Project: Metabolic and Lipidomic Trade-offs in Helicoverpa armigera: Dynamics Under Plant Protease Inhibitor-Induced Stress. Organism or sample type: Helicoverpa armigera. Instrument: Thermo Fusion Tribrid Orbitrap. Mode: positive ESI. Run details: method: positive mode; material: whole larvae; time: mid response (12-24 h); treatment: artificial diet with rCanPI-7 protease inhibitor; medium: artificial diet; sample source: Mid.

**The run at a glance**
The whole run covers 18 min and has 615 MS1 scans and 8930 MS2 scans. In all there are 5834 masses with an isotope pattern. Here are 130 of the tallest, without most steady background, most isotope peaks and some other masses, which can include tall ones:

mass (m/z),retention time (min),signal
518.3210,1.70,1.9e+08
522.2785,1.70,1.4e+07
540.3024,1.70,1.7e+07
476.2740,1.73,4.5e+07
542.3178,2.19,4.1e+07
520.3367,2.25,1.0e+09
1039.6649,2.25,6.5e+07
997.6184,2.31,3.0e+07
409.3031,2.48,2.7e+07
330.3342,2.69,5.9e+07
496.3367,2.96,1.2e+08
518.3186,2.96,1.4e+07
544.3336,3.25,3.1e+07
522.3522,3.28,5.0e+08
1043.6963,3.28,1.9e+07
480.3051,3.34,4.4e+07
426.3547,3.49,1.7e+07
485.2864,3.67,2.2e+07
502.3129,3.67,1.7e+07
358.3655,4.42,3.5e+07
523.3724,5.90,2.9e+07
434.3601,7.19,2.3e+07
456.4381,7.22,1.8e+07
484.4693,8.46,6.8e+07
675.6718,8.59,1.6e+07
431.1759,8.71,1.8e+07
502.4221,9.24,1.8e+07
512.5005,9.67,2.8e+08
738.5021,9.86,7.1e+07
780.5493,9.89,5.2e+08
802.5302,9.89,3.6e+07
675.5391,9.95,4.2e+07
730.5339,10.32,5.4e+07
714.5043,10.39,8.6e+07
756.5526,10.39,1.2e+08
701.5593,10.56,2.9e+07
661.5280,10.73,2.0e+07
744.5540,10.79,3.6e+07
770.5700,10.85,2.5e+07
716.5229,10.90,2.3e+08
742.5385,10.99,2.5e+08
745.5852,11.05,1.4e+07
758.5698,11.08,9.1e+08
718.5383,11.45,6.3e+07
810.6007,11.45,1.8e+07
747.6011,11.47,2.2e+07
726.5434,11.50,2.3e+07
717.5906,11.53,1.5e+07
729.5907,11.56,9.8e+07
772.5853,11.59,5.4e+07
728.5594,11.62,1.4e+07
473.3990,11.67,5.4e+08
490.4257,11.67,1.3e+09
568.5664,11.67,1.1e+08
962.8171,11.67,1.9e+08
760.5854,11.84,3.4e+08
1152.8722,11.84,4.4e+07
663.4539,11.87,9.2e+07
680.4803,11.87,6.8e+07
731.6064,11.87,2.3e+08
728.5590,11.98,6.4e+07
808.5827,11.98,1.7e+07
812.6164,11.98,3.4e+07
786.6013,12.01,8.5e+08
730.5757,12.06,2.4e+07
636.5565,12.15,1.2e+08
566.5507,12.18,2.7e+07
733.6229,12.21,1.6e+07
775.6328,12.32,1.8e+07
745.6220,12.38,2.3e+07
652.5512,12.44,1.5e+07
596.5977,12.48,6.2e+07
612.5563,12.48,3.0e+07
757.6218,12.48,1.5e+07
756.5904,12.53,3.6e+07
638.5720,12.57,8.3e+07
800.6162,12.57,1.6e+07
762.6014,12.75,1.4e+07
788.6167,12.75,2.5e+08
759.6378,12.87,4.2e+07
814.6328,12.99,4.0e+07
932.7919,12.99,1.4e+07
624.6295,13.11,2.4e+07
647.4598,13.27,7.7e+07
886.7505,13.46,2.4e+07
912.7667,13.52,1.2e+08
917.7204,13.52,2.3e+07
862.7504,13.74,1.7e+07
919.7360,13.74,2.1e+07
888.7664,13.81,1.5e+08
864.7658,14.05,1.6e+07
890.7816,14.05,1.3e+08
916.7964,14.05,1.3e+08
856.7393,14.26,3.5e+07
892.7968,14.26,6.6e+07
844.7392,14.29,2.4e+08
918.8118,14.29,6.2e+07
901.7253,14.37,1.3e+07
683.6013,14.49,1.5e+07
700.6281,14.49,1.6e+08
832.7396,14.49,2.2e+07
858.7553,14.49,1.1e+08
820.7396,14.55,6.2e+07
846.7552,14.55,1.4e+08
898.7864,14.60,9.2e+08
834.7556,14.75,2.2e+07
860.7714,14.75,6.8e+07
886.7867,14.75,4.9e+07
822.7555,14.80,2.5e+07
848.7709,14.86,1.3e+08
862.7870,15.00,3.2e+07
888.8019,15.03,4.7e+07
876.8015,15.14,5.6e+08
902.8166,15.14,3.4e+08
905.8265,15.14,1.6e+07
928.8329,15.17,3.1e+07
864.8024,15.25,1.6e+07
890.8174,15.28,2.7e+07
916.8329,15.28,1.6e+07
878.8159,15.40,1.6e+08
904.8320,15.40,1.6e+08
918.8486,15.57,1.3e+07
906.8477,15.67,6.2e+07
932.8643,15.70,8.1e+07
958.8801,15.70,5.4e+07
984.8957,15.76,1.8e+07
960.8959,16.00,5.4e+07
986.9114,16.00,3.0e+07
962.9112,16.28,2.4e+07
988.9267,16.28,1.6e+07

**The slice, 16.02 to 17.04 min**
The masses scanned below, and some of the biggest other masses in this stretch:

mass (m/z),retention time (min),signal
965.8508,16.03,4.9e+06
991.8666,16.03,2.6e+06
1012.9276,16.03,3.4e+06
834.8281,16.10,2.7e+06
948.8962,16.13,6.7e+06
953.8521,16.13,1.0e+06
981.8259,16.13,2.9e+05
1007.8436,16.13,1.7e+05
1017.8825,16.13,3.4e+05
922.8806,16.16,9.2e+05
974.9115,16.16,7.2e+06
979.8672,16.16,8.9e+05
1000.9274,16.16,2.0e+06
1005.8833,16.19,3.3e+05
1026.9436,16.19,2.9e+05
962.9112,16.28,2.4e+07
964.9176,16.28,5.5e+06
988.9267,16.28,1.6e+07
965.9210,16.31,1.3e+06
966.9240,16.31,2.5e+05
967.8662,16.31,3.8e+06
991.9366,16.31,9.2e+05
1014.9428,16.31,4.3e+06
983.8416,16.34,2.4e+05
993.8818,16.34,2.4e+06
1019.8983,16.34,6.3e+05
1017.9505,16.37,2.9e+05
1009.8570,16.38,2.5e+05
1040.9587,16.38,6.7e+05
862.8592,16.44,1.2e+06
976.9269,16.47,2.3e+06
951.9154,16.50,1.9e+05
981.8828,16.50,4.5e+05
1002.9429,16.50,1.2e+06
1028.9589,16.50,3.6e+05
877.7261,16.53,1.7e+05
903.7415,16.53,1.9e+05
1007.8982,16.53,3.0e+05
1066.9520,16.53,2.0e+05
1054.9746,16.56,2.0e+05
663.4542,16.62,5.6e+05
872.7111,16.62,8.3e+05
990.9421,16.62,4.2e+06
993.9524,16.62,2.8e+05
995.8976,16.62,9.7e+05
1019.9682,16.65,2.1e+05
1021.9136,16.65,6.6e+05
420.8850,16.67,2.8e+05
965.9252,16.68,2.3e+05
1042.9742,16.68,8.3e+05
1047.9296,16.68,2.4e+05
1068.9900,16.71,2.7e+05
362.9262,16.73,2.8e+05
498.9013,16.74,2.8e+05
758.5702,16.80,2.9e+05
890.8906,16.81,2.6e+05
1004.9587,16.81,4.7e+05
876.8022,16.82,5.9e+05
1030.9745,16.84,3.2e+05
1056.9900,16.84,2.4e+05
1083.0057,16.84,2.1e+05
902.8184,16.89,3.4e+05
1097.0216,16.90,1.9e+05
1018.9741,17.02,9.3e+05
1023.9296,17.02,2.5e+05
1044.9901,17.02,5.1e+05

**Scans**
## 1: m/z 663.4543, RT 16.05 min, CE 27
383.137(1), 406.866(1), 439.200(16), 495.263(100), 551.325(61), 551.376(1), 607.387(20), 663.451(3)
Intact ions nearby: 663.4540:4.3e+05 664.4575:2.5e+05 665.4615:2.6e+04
[M+H]+ of Tris(2,4-di-tert-butylphenyl)phosphate (C42H63O4P); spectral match. CC(C)(C)c1ccc(OP(=O)(Oc2ccc(C(C)(C)C)cc2C(C)(C)C)Oc2ccc(C(C)(C)C)cc2C(C)(C)C)c(C(C)(C)C)c1.
Peaks: m/z 383.137 C22H24O4P+; m/z 439.200 C26H32O4P+; m/z 495.263 C30H40O4P+; m/z 551.325 C34H48O4P+; m/z 607.387 C38H56O4P+; m/z 663.451 C42H64O4P+ (precursor)

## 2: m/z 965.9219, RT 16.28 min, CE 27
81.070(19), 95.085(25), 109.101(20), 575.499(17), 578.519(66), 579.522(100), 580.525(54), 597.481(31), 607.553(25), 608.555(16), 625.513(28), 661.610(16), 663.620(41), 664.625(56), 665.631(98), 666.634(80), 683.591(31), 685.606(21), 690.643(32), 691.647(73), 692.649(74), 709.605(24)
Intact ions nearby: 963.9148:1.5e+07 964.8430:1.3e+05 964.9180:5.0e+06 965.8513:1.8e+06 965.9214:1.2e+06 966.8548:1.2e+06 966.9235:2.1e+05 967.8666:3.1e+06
Composition C60H121N2O6+; not identified further. This ion alone may not settle the call.
Peaks: m/z 81.070 C6H9+; m/z 95.085 C7H11+; m/z 109.101 C8H13+; m/z 575.499 C32H67N2O6+; m/z 580.525 C36H70NO4+; m/z 608.555 C38H74NO4+; m/z 661.610 C38H81N2O6+; m/z 663.620 C43H83O4+; m/z 664.625 C42H82NO4+; m/z 666.634 C42H84NO4+; m/z 683.591 C40H79N2O6+; m/z 685.606 C40H81N2O6+; m/z 692.649 C44H86NO4+

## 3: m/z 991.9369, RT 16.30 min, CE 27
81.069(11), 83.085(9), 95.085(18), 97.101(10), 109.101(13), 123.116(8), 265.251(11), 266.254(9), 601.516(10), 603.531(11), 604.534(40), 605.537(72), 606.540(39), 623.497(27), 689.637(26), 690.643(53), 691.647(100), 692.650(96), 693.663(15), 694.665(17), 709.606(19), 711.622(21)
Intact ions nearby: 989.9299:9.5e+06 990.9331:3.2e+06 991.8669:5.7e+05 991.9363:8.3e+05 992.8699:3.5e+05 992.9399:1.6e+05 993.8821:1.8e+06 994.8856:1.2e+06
Composition C62H123N2O6+; not identified further. This ion alone may not settle the call.
Peaks: m/z 81.069 C6H9+; m/z 83.085 C6H11+; m/z 95.085 C7H11+; m/z 97.101 C7H13+; m/z 109.101 C8H13+; m/z 123.116 C9H15+; m/z 265.251 C18H33O+; m/z 601.516 C34H69N2O6+; m/z 603.531 C34H71N2O6+; m/z 606.540 C38H72NO4+; m/z 692.650 C44H86NO4+; m/z 694.665 C44H88NO4+; m/z 709.606 C42H81N2O6+; m/z 711.622 C42H83N2O6+

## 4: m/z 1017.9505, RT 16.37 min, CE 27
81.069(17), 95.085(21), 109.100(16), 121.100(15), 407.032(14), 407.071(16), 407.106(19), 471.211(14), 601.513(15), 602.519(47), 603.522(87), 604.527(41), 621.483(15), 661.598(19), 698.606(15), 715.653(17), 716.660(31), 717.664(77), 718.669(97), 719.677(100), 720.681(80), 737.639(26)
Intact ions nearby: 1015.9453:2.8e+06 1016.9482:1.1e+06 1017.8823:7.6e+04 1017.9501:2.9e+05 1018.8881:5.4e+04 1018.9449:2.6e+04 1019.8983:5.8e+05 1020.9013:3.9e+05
Composition C64H125N2O6+; not identified further. This ion alone may not settle the call.
Peaks: m/z 81.069 C6H9+; m/z 95.085 C7H11+; m/z 109.100 C8H13+; m/z 121.100 C9H13+; m/z 601.513 C34H69N2O6+; m/z 603.522 C34H71N2O6+; m/z 717.664 C42H89N2O6+; m/z 718.669 C46H88NO4+; m/z 720.681 C46H90NO4+; m/z 737.639 C44H85N2O6+

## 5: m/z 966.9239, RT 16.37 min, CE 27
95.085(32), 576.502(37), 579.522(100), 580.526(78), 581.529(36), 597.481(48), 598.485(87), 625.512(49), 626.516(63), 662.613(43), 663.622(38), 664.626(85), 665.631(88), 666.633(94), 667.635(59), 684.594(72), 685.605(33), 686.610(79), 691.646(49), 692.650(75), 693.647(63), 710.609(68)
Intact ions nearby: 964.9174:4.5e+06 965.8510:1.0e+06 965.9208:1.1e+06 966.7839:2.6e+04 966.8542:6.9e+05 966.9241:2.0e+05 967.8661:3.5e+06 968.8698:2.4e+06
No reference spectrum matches. Formula: undetermined. Fragments with one fitting formula: 95.085 C7H11+. The spectrum may be mixed.

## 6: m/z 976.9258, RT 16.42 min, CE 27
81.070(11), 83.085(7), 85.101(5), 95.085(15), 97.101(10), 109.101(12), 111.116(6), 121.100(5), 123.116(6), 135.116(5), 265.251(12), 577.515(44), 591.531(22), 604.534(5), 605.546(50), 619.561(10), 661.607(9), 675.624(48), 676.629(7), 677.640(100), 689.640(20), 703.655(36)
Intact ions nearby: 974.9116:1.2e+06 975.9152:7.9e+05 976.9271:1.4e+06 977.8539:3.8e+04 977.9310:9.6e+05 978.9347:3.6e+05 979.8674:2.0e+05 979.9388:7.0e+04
Level 3: TG 59:1 | C62H118O6 | [M+NH4]+. Only the total of carbons and double bonds is known.
Peaks: m/z 81.070 C6H9+; m/z 83.085 C6H11+; m/z 85.101 C6H13+; m/z 95.085 C7H11+; m/z 97.101 C7H13+; m/z 109.101 C8H13+; m/z 111.116 C8H15+; m/z 121.100 C9H13+; m/z 123.116 C9H15+; m/z 135.116 C10H15+; m/z 265.251 C18H33O+; m/z 577.515 C37H69O4+; m/z 591.531 C38H71O4+; m/z 605.546 C39H73O4+; m/z 619.561 C40H75O4+; m/z 661.607 C43H81O4+; m/z 675.624 C44H83O4+; m/z 677.640 C44H85O4+; m/z 689.640 C45H85O4+; m/z 703.655 C46H87O4+

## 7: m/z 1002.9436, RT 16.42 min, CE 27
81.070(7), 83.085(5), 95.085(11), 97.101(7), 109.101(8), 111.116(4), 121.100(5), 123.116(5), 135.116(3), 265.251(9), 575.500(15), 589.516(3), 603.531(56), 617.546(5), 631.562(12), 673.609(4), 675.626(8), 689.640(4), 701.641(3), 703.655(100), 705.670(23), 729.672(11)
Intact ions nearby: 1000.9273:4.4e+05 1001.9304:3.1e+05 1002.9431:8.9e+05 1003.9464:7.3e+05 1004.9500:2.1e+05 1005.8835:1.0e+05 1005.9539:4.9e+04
triacylglycerol; TG 61:2; C64H120O6; [M+NH4]+.
Peaks: m/z 81.070 C6H9+; m/z 83.085 C6H11+; m/z 95.085 C7H11+; m/z 97.101 C7H13+; m/z 109.101 C8H13+; m/z 121.100 C9H13+; m/z 123.116 C9H15+; m/z 265.251 C18H33O+; m/z 575.500 C37H67O4+; m/z 603.531 C39H71O4+; m/z 617.546 C40H73O4+; m/z 631.562 C41H75O4+; m/z 675.626 C44H83O4+; m/z 703.655 C46H87O4+; m/z 705.670 C46H89O4+; m/z 729.672 C48H89O4+

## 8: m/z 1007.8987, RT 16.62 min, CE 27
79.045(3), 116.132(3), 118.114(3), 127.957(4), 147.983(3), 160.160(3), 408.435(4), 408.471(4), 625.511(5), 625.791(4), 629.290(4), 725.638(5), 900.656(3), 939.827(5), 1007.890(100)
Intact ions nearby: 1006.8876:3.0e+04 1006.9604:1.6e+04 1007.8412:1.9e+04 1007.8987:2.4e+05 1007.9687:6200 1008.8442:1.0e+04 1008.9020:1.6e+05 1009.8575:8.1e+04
Comes out with scan 7, and the two masses fit one molecule, C64H120O6, as [M+NH4]+ there and [M+Na]+ here. That would make the ion C64H120NaO6+.

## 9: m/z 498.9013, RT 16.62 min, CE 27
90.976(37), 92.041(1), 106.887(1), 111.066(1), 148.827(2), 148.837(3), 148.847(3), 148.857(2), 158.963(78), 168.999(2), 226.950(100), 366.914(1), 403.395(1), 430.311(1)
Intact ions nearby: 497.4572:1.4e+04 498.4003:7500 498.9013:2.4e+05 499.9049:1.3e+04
Reads as salt cluster ion.

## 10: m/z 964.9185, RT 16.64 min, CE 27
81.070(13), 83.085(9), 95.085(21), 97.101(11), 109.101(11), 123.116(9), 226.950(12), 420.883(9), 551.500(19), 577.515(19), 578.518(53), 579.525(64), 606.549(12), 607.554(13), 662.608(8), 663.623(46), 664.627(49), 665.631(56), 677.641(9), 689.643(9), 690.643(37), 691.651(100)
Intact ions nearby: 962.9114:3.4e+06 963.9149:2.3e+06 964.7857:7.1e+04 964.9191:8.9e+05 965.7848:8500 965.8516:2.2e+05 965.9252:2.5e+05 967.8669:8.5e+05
Best ion formula, uncertain: C61H120NO6+. What was isolated is the M+2 isotope of that ion.

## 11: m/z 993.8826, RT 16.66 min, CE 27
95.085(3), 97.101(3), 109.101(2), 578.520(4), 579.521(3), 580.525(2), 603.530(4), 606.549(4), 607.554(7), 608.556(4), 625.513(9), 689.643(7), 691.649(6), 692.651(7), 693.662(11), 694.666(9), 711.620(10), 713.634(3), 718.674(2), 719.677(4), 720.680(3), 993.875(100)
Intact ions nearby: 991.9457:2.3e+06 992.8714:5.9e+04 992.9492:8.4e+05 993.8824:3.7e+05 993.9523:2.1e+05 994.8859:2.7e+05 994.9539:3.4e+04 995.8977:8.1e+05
Best ion formula, uncertain: C63H118NaO6+.
Peaks: m/z 95.085 C7H11+; m/z 97.101 C7H13+; m/z 109.101 C8H13+; m/z 625.513 C39H70NaO4+; m/z 691.649 C43H88NaO4+; m/z 993.875 C63H118NaO6+ (precursor)

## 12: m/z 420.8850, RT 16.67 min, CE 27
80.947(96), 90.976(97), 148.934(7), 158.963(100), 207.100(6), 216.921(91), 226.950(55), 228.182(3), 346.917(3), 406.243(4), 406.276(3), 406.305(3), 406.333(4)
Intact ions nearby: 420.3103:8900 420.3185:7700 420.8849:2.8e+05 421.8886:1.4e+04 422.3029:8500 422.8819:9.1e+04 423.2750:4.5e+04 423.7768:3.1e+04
Reads as inorganic or metal-containing ion.

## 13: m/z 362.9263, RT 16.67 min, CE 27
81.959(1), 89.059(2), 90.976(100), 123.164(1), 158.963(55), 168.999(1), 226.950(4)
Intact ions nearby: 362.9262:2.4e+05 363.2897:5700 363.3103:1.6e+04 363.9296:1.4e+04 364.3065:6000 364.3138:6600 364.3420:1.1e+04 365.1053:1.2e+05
Reads as salt cluster ion.

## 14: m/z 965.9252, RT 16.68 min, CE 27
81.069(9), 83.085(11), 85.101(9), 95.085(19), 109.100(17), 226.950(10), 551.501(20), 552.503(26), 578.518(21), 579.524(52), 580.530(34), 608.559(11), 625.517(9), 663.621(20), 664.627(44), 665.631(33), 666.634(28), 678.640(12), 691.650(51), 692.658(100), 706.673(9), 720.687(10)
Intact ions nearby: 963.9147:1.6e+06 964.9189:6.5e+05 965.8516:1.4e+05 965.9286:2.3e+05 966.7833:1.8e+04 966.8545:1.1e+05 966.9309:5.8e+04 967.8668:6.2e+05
Composition C60H121N2O6+; not identified further. This ion alone may not settle the call.
Peaks: m/z 81.069 C6H9+; m/z 83.085 C6H11+; m/z 85.101 C6H13+; m/z 95.085 C7H11+; m/z 109.100 C8H13+; m/z 551.501 C35H67O4+; m/z 580.530 C36H70NO4+; m/z 608.559 C38H74NO4+; m/z 663.621 C43H83O4+; m/z 666.634 C42H84NO4+; m/z 678.640 C43H84NO4+; m/z 691.650 C45H87O4+; m/z 720.687 C46H90NO4+

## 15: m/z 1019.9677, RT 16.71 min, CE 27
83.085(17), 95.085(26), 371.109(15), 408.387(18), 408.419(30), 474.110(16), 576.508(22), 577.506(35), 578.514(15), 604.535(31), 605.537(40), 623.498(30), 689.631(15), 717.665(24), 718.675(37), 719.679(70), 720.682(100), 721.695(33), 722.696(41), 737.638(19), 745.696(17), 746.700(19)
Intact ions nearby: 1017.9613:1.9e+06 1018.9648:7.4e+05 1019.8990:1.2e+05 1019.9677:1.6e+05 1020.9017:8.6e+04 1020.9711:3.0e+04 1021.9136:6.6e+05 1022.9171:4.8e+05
Composition C64H127N2O6+; not identified further. This ion alone may not settle the call.
Peaks: m/z 83.085 C6H11+; m/z 95.085 C7H11+; m/z 408.419 C27H54NO+; m/z 578.514 C36H68NO4+; m/z 689.631 C40H85N2O6+; m/z 720.682 C46H90NO4+; m/z 722.696 C46H92NO4+; m/z 737.638 C44H85N2O6+; m/z 745.696 C44H93N2O6+; m/z 746.700 C48H92NO4+

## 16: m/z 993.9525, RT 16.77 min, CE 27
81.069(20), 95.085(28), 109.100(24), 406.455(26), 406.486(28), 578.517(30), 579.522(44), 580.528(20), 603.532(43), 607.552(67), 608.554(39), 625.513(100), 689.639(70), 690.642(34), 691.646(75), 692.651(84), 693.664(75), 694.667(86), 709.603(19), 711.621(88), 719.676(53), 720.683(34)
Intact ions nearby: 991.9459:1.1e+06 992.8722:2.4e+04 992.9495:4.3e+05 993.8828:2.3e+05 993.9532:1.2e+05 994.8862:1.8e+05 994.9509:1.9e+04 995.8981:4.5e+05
Composition C62H125N2O6+; not identified further. This ion alone may not settle the call. The spectrum may be mixed.
Peaks: m/z 81.069 C6H9+; m/z 95.085 C7H11+; m/z 109.100 C8H13+; m/z 603.532 C34H71N2O6+; m/z 608.554 C38H74NO4+; m/z 689.639 C40H85N2O6+; m/z 692.651 C44H86NO4+; m/z 694.667 C44H88NO4+; m/z 711.621 C42H83N2O6+; m/z 720.683 C46H90NO4+

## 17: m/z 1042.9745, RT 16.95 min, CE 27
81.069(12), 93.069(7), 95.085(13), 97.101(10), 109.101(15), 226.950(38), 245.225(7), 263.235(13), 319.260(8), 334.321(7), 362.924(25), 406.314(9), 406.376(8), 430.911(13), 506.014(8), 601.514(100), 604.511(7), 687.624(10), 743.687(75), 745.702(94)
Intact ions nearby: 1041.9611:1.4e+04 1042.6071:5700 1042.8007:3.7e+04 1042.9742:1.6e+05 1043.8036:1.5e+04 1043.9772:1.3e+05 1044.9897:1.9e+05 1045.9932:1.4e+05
Ion C67H128NO6+, likely [M+NH4]+ of C67H124O6; structure open.
Peaks: m/z 81.069 C6H9+; m/z 93.069 C7H9+; m/z 95.085 C7H11+; m/z 97.101 C7H13+; m/z 109.101 C8H13+; m/z 245.225 C18H29+; m/z 263.235 C18H31O+; m/z 319.260 C21H35O2+; m/z 406.314 C21H44NO6+; m/z 601.514 C39H69O4+; m/z 687.624 C45H83O4+; m/z 743.687 C49H91O4+; m/z 745.702 C49H93O4+

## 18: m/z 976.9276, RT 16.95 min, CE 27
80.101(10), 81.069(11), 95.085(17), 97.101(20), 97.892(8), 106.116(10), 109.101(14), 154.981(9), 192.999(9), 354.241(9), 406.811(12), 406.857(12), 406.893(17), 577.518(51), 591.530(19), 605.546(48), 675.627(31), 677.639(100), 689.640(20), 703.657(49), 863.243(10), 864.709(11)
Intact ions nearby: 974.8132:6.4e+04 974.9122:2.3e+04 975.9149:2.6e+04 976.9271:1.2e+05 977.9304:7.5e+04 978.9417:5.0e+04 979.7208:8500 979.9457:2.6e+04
[M+NH4]+ of TG 59:1, C62H118O6 (rule-based lipid annotation).
Peaks: m/z 81.069 C6H9+; m/z 95.085 C7H11+; m/z 97.101 C7H13+; m/z 109.101 C8H13+; m/z 577.518 C37H69O4+; m/z 591.530 C38H71O4+; m/z 605.546 C39H73O4+; m/z 675.627 C44H83O4+; m/z 677.639 C44H85O4+; m/z 689.640 C45H85O4+; m/z 703.657 C46H87O4+

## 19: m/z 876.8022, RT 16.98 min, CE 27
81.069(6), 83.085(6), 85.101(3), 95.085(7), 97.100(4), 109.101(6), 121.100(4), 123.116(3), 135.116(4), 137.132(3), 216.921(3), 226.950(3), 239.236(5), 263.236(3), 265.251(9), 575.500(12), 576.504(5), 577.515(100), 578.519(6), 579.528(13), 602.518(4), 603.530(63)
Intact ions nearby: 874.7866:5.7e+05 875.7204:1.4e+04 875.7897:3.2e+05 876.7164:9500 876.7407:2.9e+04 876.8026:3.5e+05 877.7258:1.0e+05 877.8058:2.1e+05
Level 3: TG 52:2 | C55H102O6 | [M+NH4]+.
Peaks: m/z 81.069 C6H9+; m/z 83.085 C6H11+; m/z 95.085 C7H11+; m/z 109.101 C8H13+; m/z 121.100 C9H13+; m/z 135.116 C10H15+; m/z 239.236 C16H31O+; m/z 265.251 C18H33O+; m/z 575.500 C37H67O4+; m/z 577.515 C37H69O4+; m/z 579.528 C37H71O4+; m/z 603.530 C39H71O4+

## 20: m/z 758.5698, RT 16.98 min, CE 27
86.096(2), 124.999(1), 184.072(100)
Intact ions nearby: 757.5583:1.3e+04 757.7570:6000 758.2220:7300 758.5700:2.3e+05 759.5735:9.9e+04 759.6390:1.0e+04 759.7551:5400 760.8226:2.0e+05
Lipid PC 34:2 (C42H80NO8P, [M+H]+); chains and positions are not fixed.
Peaks: m/z 184.072 C5H15NO4P+

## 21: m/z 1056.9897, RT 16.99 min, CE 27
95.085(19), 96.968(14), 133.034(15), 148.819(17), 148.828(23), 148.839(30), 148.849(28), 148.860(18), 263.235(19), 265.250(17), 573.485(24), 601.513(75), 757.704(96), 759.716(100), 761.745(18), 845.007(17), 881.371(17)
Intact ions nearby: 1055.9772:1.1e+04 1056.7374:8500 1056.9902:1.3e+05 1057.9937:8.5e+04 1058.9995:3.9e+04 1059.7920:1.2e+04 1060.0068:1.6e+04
Best ion formula, uncertain: C68H130NO6+.
Peaks: m/z 95.085 C7H11+; m/z 263.235 C18H31O+; m/z 265.250 C18H33O+; m/z 601.513 C39H69O4+; m/z 757.704 C50H93O4+; m/z 759.716 C50H95O4+

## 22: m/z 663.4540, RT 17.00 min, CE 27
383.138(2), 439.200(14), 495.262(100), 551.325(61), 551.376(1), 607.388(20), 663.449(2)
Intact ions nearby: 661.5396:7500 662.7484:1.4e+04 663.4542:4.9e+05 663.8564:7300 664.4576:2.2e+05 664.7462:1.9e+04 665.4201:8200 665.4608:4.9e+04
Putatively Tris(2,4-di-tert-butylphenyl)phosphate (C42H63O4P, [M+H]+): CC(C)(C)c1ccc(OP(=O)(Oc2ccc(C(C)(C)C)cc2C(C)(C)C)Oc2ccc(C(C)(C)C)cc2C(C)(C)C)c(C(C)(C)C)c1.
Peaks: m/z 383.138 C22H24O4P+; m/z 439.200 C26H32O4P+; m/z 495.262 C30H40O4P+; m/z 551.325 C34H48O4P+; m/z 607.388 C38H56O4P+; m/z 663.449 C42H64O4P+ (precursor)

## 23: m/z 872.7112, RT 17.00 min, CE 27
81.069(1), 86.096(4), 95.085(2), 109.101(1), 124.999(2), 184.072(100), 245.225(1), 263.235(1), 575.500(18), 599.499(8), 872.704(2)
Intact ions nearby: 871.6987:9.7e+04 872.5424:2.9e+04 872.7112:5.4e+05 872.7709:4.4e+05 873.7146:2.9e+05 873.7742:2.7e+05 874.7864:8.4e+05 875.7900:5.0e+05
Level 3: PC 42:1 | C50H98NO8P | [M+H]+. Only the total of carbons and double bonds is known.
Peaks: m/z 184.072 C5H15NO4P+; m/z 575.500 C37H67O4+; m/z 872.704 C50H99NO8P+ (precursor)

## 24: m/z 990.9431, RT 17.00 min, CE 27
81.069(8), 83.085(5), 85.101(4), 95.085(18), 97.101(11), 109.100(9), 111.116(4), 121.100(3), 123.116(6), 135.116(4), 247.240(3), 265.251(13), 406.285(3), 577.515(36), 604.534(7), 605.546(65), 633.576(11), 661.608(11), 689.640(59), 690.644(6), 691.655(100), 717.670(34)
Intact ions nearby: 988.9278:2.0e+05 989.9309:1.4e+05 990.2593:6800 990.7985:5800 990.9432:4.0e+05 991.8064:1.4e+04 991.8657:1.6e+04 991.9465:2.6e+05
triacylglycerol; TG 60:1; C63H120O6; [M+NH4]+.
Peaks: m/z 81.069 C6H9+; m/z 83.085 C6H11+; m/z 95.085 C7H11+; m/z 97.101 C7H13+; m/z 109.100 C8H13+; m/z 111.116 C8H15+; m/z 123.116 C9H15+; m/z 135.116 C10H15+; m/z 265.251 C18H33O+; m/z 577.515 C37H69O4+; m/z 605.546 C39H73O4+; m/z 633.576 C41H77O4+; m/z 661.608 C43H81O4+; m/z 689.640 C45H85O4+; m/z 691.655 C45H87O4+; m/z 717.670 C47H89O4+

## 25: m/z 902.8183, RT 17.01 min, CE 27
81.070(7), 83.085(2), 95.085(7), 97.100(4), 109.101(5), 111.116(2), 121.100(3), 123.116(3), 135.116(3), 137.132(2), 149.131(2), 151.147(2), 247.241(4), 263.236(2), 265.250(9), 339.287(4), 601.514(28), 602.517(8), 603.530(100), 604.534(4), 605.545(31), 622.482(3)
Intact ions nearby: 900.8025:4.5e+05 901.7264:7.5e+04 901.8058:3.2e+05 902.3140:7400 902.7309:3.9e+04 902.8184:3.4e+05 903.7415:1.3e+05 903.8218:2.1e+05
triacylglycerol; TG 54:3; C57H104O6; [M+NH4]+.
Peaks: m/z 81.070 C6H9+; m/z 95.085 C7H11+; m/z 97.100 C7H13+; m/z 109.101 C8H13+; m/z 265.250 C18H33O+; m/z 601.514 C39H69O4+; m/z 603.530 C39H71O4+; m/z 605.545 C39H73O4+

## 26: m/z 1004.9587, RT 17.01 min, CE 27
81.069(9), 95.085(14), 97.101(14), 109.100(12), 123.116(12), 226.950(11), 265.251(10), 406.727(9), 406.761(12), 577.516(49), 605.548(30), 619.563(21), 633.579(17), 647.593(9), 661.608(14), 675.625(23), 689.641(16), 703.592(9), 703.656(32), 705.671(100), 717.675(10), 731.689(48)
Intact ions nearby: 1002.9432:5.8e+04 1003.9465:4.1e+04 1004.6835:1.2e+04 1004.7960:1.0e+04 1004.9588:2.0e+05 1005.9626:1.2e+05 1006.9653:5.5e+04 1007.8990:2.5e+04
[M+NH4]+ of TG 61:1, C64H122O6 (rule-based lipid annotation).
Peaks: m/z 81.069 C6H9+; m/z 95.085 C7H11+; m/z 97.101 C7H13+; m/z 109.100 C8H13+; m/z 123.116 C9H15+; m/z 265.251 C18H33O+; m/z 577.516 C37H69O4+; m/z 605.548 C39H73O4+; m/z 619.563 C40H75O4+; m/z 633.579 C41H77O4+; m/z 647.593 C42H79O4+; m/z 661.608 C43H81O4+; m/z 675.625 C44H83O4+; m/z 689.641 C45H85O4+; m/z 703.656 C46H87O4+; m/z 705.671 C46H89O4+; m/z 717.675 C47H89O4+; m/z 731.689 C48H91O4+

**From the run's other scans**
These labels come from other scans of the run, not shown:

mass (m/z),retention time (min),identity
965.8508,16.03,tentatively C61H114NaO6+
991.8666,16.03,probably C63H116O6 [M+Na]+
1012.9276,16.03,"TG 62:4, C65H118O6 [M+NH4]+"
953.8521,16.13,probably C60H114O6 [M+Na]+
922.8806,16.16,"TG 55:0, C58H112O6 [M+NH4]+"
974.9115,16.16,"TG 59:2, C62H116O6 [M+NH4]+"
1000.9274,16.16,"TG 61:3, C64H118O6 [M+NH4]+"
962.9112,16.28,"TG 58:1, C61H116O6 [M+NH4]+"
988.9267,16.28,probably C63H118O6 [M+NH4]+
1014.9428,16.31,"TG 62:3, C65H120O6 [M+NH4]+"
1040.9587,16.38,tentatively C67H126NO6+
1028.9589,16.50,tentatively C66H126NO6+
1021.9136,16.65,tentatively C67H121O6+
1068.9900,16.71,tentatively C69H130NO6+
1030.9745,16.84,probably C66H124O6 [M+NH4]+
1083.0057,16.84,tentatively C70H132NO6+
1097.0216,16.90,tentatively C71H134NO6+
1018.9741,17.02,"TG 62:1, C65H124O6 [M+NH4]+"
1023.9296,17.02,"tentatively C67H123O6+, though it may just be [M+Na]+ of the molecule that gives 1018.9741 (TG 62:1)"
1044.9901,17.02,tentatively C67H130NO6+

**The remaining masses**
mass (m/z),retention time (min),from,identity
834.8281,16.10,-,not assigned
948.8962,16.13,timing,probably [M+NH4]+ of the molecule that gives 953.8521 (C60H114O6)
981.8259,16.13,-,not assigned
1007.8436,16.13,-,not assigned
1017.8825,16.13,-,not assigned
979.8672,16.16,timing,probably [M+Na]+ of the molecule that gives 974.9115 (TG 59:2)
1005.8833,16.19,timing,probably [M+Na]+ of the molecule that gives 1000.9274 (TG 61:3)
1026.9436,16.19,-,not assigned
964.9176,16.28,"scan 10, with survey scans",probably an isotope peak of 962.9112
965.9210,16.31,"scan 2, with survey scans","probably an isotope peak of 962.9112, and not the ion that its scan alone suggests"
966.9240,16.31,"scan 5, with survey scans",probably an isotope peak of 962.9112
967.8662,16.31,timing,probably [M+Na]+ of the molecule that gives 962.9112 (TG 58:1)
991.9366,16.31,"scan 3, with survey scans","probably an isotope peak of 988.9267, and not the ion that its scan alone suggests"
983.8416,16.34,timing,probably [M+K]+ of the molecule that gives 962.9112 (TG 58:1)
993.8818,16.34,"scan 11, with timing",probably [M+Na]+ of the molecule that gives 988.9267 (C63H118O6)
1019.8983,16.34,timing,probably [M+Na]+ of the molecule that gives 1014.9428 (TG 62:3)
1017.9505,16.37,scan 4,probably C64H125N2O6+
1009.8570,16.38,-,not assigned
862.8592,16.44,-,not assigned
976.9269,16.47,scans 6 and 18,"TG 59:1, C62H118O6 [M+NH4]+"
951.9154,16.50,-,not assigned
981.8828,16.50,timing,probably [M+Na]+ of the molecule that gives 976.9269 (TG 59:1)
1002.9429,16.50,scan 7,"TG 61:2, C64H120O6 [M+NH4]+"
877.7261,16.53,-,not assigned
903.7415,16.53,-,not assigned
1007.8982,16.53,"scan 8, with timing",probably [M+Na]+ of the molecule that gives 1002.9429 (TG 61:2)
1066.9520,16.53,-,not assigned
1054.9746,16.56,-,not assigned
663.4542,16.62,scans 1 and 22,"putatively Tris(2,4-di-tert-butylphenyl)phosphate, C42H63O4P [M+H]+, usually a lab contaminant"
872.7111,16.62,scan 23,"PC 42:1, C50H98NO8P [M+H]+"
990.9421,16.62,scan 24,"TG 60:1, C63H120O6 [M+NH4]+"
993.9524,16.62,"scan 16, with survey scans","probably an isotope peak of 990.9421, and not the ion that its scan alone suggests"
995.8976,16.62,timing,probably [M+Na]+ of the molecule that gives 990.9421 (TG 60:1)
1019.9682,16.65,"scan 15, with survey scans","probably an isotope peak of 1016.9583, and not the ion that its scan alone suggests"
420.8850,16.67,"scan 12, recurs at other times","probably an inorganic or metal-containing ion (perhaps background, or a peak's tail)"
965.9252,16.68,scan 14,probably C60H121N2O6+
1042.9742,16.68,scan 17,probably C67H124O6 [M+NH4]+
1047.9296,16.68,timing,probably [M+Na]+ of the molecule that gives 1042.9742 (C67H124O6)
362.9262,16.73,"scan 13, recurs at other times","probably a salt cluster ion (perhaps background, or a peak's tail)"
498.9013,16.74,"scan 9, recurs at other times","probably a salt cluster ion (perhaps background, or a peak's tail)"
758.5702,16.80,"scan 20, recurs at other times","PC 34:2, C42H80NO8P [M+H]+ (perhaps background, or a peak's tail)"
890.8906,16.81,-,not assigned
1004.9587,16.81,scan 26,"TG 61:1, C64H122O6 [M+NH4]+"
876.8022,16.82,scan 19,"TG 52:2, C55H102O6 [M+NH4]+"
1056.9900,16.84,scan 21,tentatively C68H130NO6+
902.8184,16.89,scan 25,"TG 54:3, C57H104O6 [M+NH4]+"

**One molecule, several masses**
- At 16.13 min, 2 masses probably come from one molecule, C60H114O6: 953.8521 [M+Na]+ and 948.8962 [M+NH4]+.
- At 16.16 min, 2 masses probably come from one molecule, TG 59:2 (C62H116O6): 974.9115 [M+NH4]+ and 979.8672 [M+Na]+.
- At 16.16 min, 2 masses probably come from one molecule, TG 61:3 (C64H118O6): 1000.9274 [M+NH4]+ and 1005.8833 [M+Na]+.
- At 16.28 min, 3 masses probably come from one molecule, TG 58:1 (C61H116O6): 962.9112 [M+NH4]+, 967.8662 [M+Na]+ and 983.8416 [M+K]+.
- At 16.28 min, 2 masses probably come from one molecule, C63H118O6: 988.9267 [M+NH4]+ and 993.8818 [M+Na]+.
- At 16.31 min, 2 masses probably come from one molecule, TG 62:3 (C65H120O6): 1014.9428 [M+NH4]+ and 1019.8983 [M+Na]+.
- At 16.47 min, 2 masses probably come from one molecule, TG 59:1 (C62H118O6): 976.9269 [M+NH4]+ and 981.8828 [M+Na]+.
- At 16.50 min, 2 masses probably come from one molecule, TG 61:2 (C64H120O6): 1002.9429 [M+NH4]+ and 1007.8982 [M+Na]+.
- At 16.62 min, 2 masses probably come from one molecule, TG 60:1 (C63H120O6): 990.9421 [M+NH4]+ and 995.8976 [M+Na]+.
- At 16.68 min, 2 masses probably come from one molecule, C67H124O6: 1042.9742 [M+NH4]+ and 1047.9296 [M+Na]+.